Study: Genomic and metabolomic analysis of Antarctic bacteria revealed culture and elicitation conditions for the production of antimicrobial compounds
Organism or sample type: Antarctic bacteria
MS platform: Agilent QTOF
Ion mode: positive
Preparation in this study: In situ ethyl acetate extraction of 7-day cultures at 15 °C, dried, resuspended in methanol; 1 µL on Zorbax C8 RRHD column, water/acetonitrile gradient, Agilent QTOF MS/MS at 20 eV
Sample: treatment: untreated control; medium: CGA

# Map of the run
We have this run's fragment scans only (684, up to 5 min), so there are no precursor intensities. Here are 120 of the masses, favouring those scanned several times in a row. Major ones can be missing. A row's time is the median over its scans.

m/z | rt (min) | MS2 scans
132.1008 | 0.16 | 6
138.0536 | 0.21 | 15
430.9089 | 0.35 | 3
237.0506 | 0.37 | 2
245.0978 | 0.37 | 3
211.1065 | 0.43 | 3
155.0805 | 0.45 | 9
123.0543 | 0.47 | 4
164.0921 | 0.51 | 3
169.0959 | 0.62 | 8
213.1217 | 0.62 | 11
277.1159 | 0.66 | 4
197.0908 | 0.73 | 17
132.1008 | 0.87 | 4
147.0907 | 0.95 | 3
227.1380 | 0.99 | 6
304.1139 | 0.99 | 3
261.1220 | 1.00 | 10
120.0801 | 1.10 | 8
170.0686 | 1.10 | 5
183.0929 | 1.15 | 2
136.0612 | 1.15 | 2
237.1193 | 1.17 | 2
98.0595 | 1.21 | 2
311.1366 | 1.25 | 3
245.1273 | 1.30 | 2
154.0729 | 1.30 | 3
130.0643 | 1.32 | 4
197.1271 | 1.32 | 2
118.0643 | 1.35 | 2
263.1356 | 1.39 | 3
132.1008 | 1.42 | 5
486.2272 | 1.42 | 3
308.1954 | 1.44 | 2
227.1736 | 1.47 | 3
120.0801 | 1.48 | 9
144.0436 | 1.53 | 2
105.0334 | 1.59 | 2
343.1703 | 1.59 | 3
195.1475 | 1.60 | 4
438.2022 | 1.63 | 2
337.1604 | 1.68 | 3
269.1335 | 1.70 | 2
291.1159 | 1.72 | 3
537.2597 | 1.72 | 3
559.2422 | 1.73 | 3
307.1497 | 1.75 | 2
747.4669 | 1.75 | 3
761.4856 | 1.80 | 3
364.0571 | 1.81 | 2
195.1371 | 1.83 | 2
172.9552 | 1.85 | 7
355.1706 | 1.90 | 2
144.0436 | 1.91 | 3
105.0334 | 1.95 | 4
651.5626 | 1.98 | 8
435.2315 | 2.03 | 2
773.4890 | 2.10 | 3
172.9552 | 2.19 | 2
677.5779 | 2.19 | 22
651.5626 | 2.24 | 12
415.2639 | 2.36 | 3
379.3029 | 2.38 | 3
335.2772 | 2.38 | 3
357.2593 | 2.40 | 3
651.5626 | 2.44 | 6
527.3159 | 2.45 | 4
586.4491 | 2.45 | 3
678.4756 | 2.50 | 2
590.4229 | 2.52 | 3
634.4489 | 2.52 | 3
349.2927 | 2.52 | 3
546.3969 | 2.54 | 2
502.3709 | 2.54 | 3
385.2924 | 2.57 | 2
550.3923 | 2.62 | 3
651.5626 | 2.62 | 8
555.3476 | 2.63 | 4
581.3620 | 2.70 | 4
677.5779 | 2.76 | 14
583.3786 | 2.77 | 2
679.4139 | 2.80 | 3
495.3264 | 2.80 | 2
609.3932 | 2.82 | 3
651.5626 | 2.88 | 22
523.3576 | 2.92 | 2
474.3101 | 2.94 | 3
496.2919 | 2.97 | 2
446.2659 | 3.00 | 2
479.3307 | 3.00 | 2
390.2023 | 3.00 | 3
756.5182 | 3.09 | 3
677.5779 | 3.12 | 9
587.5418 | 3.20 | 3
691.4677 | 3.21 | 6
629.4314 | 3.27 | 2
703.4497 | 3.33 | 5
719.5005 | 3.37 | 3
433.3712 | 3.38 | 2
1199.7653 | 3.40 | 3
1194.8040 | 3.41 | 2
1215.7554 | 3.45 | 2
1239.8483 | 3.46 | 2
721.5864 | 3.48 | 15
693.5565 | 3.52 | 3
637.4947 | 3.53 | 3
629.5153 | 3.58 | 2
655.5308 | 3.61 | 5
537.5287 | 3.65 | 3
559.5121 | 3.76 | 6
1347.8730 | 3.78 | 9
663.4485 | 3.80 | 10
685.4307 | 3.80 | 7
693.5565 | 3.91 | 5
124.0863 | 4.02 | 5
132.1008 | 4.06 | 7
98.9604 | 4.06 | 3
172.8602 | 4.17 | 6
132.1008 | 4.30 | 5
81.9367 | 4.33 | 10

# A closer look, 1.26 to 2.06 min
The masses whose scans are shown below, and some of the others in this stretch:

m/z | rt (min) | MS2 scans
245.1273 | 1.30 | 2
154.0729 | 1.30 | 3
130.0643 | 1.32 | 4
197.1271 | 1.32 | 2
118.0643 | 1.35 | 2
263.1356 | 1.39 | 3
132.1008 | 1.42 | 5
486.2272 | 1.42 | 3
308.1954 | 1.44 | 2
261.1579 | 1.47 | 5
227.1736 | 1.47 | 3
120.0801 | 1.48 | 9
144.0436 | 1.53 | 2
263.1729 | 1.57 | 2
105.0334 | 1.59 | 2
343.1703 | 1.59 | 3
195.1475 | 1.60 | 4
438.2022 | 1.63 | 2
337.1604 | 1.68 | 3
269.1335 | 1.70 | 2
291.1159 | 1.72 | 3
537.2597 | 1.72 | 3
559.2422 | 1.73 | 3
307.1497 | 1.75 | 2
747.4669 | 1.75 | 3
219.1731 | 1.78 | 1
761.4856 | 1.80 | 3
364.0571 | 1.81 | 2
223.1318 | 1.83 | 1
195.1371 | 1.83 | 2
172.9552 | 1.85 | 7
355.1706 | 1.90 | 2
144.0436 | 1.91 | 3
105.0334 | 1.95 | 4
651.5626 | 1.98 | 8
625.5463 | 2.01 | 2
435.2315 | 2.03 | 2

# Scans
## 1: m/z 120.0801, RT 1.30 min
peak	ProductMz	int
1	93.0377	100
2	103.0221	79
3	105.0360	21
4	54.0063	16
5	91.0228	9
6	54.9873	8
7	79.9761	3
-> Ion formula probably C8H10N+.

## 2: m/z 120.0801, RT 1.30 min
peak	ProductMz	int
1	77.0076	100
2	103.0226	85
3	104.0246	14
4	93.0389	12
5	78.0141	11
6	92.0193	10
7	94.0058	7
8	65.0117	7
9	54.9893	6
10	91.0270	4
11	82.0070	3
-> Ion formula probably C8H10N+. A better scan would help confirm this. Much of the strong signal is not assigned to this ion.

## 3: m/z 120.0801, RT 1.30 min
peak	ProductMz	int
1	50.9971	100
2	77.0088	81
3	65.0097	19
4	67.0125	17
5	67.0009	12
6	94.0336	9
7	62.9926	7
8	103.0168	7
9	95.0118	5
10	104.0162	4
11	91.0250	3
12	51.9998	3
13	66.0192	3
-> Ion formula probably C8H10N+. A better scan would help confirm this. Much of the strong signal is not assigned to this ion.

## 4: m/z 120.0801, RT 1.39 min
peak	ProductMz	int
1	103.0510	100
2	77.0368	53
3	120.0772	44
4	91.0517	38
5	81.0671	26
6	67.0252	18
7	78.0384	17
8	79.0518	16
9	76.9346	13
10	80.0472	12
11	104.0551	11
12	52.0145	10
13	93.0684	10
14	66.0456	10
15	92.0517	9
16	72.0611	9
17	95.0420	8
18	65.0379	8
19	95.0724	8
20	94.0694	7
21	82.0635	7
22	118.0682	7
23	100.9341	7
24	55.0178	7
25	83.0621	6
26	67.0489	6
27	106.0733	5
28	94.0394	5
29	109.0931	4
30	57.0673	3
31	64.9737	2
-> Composition C8H10N+; not identified further.

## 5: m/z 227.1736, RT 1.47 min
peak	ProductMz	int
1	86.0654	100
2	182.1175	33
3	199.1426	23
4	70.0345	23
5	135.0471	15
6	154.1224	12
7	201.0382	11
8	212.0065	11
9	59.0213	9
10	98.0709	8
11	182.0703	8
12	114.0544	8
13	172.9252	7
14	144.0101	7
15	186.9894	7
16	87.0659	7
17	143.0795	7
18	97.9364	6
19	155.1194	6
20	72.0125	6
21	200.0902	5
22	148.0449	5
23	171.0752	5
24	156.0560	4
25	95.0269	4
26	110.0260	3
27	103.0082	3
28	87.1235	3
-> Ion formula probably C12H23N2O2+. A better scan would help confirm this.

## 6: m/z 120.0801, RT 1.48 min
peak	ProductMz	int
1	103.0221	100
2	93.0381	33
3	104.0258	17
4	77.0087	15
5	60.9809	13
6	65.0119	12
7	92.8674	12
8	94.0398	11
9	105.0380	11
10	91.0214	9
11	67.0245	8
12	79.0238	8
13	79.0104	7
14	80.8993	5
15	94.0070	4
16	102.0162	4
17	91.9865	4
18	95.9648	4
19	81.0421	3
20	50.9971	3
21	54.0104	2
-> Ion formula probably C8H10N+.

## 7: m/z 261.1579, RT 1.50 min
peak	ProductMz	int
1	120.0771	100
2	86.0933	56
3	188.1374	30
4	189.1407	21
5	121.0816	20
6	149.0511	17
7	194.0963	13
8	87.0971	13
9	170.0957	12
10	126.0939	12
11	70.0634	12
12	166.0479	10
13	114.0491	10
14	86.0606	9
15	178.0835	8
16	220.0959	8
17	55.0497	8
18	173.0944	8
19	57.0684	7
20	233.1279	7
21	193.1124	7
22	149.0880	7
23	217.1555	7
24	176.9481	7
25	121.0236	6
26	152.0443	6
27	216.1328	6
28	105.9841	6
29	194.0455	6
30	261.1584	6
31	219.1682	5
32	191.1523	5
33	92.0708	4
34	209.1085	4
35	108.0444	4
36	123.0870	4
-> Ion formula probably C15H21N2O2+. A better scan would help confirm this. Much of the strong signal is not assigned to this ion.

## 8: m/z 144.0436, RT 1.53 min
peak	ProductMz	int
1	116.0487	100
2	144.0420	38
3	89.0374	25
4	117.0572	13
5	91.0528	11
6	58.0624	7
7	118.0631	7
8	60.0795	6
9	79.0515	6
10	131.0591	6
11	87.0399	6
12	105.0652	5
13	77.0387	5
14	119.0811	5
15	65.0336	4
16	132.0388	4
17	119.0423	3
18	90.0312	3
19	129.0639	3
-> Composition C9H6NO+; not identified further. A better scan would help confirm this. Confidence 0.98.
Chance of each structure:
- Indole-2-carboxylic acid, O=C(O)c1cc2ccccc2[nH]1 as [M+H-H2O]+ 6%
- O=c1c2[nH]c3ccccc3c12 as [M+H]+ (in silico) 4%
- other 90%
Peaks:
- 116.0487 = C8H6N+ (CO lost)
- 89.0374 = C7H5+ (C2HNO lost)
- 77.0387 = C6H5+ (C3HNO lost)

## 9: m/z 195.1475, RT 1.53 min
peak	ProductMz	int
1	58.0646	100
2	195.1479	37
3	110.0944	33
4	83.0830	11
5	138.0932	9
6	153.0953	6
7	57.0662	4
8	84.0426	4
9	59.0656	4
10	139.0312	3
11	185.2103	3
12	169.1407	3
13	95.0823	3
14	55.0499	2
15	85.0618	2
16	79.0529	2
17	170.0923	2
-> Ion formula probably C11H19N2O+. A better scan would help confirm this. Confidence 0.76.
Peaks:
- 195.1479 = C11H19N2O+ (precursor)
- 84.0426 = C4H6NO+
- 58.0646 = C3H8N+

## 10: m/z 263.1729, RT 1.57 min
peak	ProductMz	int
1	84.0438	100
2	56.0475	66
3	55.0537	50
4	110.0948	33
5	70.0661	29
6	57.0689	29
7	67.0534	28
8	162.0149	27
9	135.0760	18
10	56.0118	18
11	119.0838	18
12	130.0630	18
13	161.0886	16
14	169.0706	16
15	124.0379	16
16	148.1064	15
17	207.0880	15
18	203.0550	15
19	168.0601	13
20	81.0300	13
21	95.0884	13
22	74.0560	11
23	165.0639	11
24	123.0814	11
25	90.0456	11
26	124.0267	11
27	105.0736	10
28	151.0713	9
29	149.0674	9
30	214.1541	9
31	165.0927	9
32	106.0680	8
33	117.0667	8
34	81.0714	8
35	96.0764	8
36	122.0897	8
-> By mass alone: 123.0814 C8H11O+, 70.0661 C4H8N+, 57.0689 C4H9+, 56.0118 C2H2NO+, 55.0537 C4H7+. Possible markers: 70.0661 (proline immonium).

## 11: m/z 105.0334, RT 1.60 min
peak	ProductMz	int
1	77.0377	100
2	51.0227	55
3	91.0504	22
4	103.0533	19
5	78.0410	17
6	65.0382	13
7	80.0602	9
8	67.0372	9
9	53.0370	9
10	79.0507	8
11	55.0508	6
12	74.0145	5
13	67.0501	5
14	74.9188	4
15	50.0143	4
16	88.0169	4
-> Ion formula probably C7H5O+. A better scan would help confirm this. Confidence 0.83.
Chance of each structure for C7H4O [M+H]+:
- bicyclo[4.1.0]hepta-1,3,5-trien-7-one, O=c1c2ccccc12 11%
- C#CC=CC#CC=O (in silico) 4%
- other 85%
Peaks:
- 77.0377 = C6H5+ (CO lost)
- 51.0227 = C4H3+ (C3H2O lost)

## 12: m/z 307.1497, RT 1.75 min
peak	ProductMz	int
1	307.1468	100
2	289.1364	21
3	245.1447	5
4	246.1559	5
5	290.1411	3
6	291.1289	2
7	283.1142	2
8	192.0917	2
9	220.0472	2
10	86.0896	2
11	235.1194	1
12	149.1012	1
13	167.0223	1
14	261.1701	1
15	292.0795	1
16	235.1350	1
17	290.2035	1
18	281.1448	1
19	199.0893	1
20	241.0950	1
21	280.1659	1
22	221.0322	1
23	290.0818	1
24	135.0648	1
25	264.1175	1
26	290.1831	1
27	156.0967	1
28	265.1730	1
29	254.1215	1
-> Ranked ion formulas (unconfirmed): C12H23N2O7+, score 0.32; C13H27N2O2S2+, score 0.12.

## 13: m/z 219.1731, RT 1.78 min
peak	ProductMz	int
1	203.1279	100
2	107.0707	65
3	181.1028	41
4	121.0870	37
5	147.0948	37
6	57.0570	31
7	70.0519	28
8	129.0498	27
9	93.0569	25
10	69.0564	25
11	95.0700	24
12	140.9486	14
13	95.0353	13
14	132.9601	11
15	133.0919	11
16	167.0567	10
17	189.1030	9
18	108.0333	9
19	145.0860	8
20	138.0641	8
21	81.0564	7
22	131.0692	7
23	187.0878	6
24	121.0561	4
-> Ion formula probably C15H23O+. A better scan would help confirm this. Much of the strong signal is not assigned to this ion.

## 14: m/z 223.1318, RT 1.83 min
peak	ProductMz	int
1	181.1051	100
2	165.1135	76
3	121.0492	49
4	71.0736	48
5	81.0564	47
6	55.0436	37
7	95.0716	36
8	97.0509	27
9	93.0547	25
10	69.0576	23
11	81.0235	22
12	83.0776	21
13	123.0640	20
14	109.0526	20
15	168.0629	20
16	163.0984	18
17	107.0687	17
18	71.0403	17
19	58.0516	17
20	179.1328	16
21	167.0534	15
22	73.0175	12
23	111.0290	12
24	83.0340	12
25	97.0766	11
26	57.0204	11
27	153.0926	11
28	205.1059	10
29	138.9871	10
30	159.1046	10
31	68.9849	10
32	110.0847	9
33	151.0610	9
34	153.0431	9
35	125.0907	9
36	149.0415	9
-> Ion formula probably C11H20NaO3+. This ion alone may not settle the call. Much of the strong signal is not assigned to this ion.

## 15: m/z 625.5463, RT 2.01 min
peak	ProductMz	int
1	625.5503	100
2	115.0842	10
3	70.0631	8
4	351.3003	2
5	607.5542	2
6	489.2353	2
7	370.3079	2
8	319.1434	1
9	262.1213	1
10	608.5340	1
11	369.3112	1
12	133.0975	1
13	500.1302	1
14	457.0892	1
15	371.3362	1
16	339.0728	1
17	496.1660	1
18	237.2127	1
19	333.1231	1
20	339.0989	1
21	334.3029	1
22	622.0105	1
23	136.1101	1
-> Ion formula probably C37H73N2O5+.

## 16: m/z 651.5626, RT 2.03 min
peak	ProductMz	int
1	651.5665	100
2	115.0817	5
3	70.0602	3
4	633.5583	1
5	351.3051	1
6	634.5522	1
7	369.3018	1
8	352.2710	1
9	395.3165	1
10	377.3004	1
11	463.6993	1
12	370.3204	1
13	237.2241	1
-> C39H75N2O5+; most likely C39H74N2O5 as [M+H]+. No structure assigned.

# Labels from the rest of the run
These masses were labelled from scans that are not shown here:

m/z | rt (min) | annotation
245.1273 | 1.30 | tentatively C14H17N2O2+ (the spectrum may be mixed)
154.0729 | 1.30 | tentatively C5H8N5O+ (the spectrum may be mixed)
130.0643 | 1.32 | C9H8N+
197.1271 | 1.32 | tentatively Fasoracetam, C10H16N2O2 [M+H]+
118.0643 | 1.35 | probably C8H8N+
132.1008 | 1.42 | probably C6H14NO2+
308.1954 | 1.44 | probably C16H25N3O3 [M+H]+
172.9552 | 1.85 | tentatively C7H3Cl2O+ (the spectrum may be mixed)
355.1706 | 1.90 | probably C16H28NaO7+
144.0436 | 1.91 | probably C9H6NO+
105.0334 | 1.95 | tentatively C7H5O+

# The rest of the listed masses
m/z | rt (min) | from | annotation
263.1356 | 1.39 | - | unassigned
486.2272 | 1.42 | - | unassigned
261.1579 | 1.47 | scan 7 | tentatively C15H21N2O2+ (the spectrum may be mixed)
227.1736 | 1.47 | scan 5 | tentatively C12H23N2O2+
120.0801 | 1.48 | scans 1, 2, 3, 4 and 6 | tentatively C8H10N+
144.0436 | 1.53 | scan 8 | probably C9H6NO+
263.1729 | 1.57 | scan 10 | unassigned
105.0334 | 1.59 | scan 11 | tentatively C7H5O+
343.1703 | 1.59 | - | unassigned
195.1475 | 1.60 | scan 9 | tentatively C11H19N2O+
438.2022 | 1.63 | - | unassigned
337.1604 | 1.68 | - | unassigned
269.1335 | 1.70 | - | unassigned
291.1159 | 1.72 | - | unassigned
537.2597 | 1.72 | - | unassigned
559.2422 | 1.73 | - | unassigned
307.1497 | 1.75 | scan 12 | unassigned
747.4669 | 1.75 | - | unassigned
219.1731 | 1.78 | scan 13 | tentatively C15H23O+ (the spectrum may be mixed)
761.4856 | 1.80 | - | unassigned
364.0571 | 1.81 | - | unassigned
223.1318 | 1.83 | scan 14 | tentatively C11H20NaO3+ (the spectrum may be mixed)
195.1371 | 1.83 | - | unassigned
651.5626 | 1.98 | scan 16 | probably C39H74N2O5 [M+H]+
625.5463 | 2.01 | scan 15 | tentatively C37H73N2O5+
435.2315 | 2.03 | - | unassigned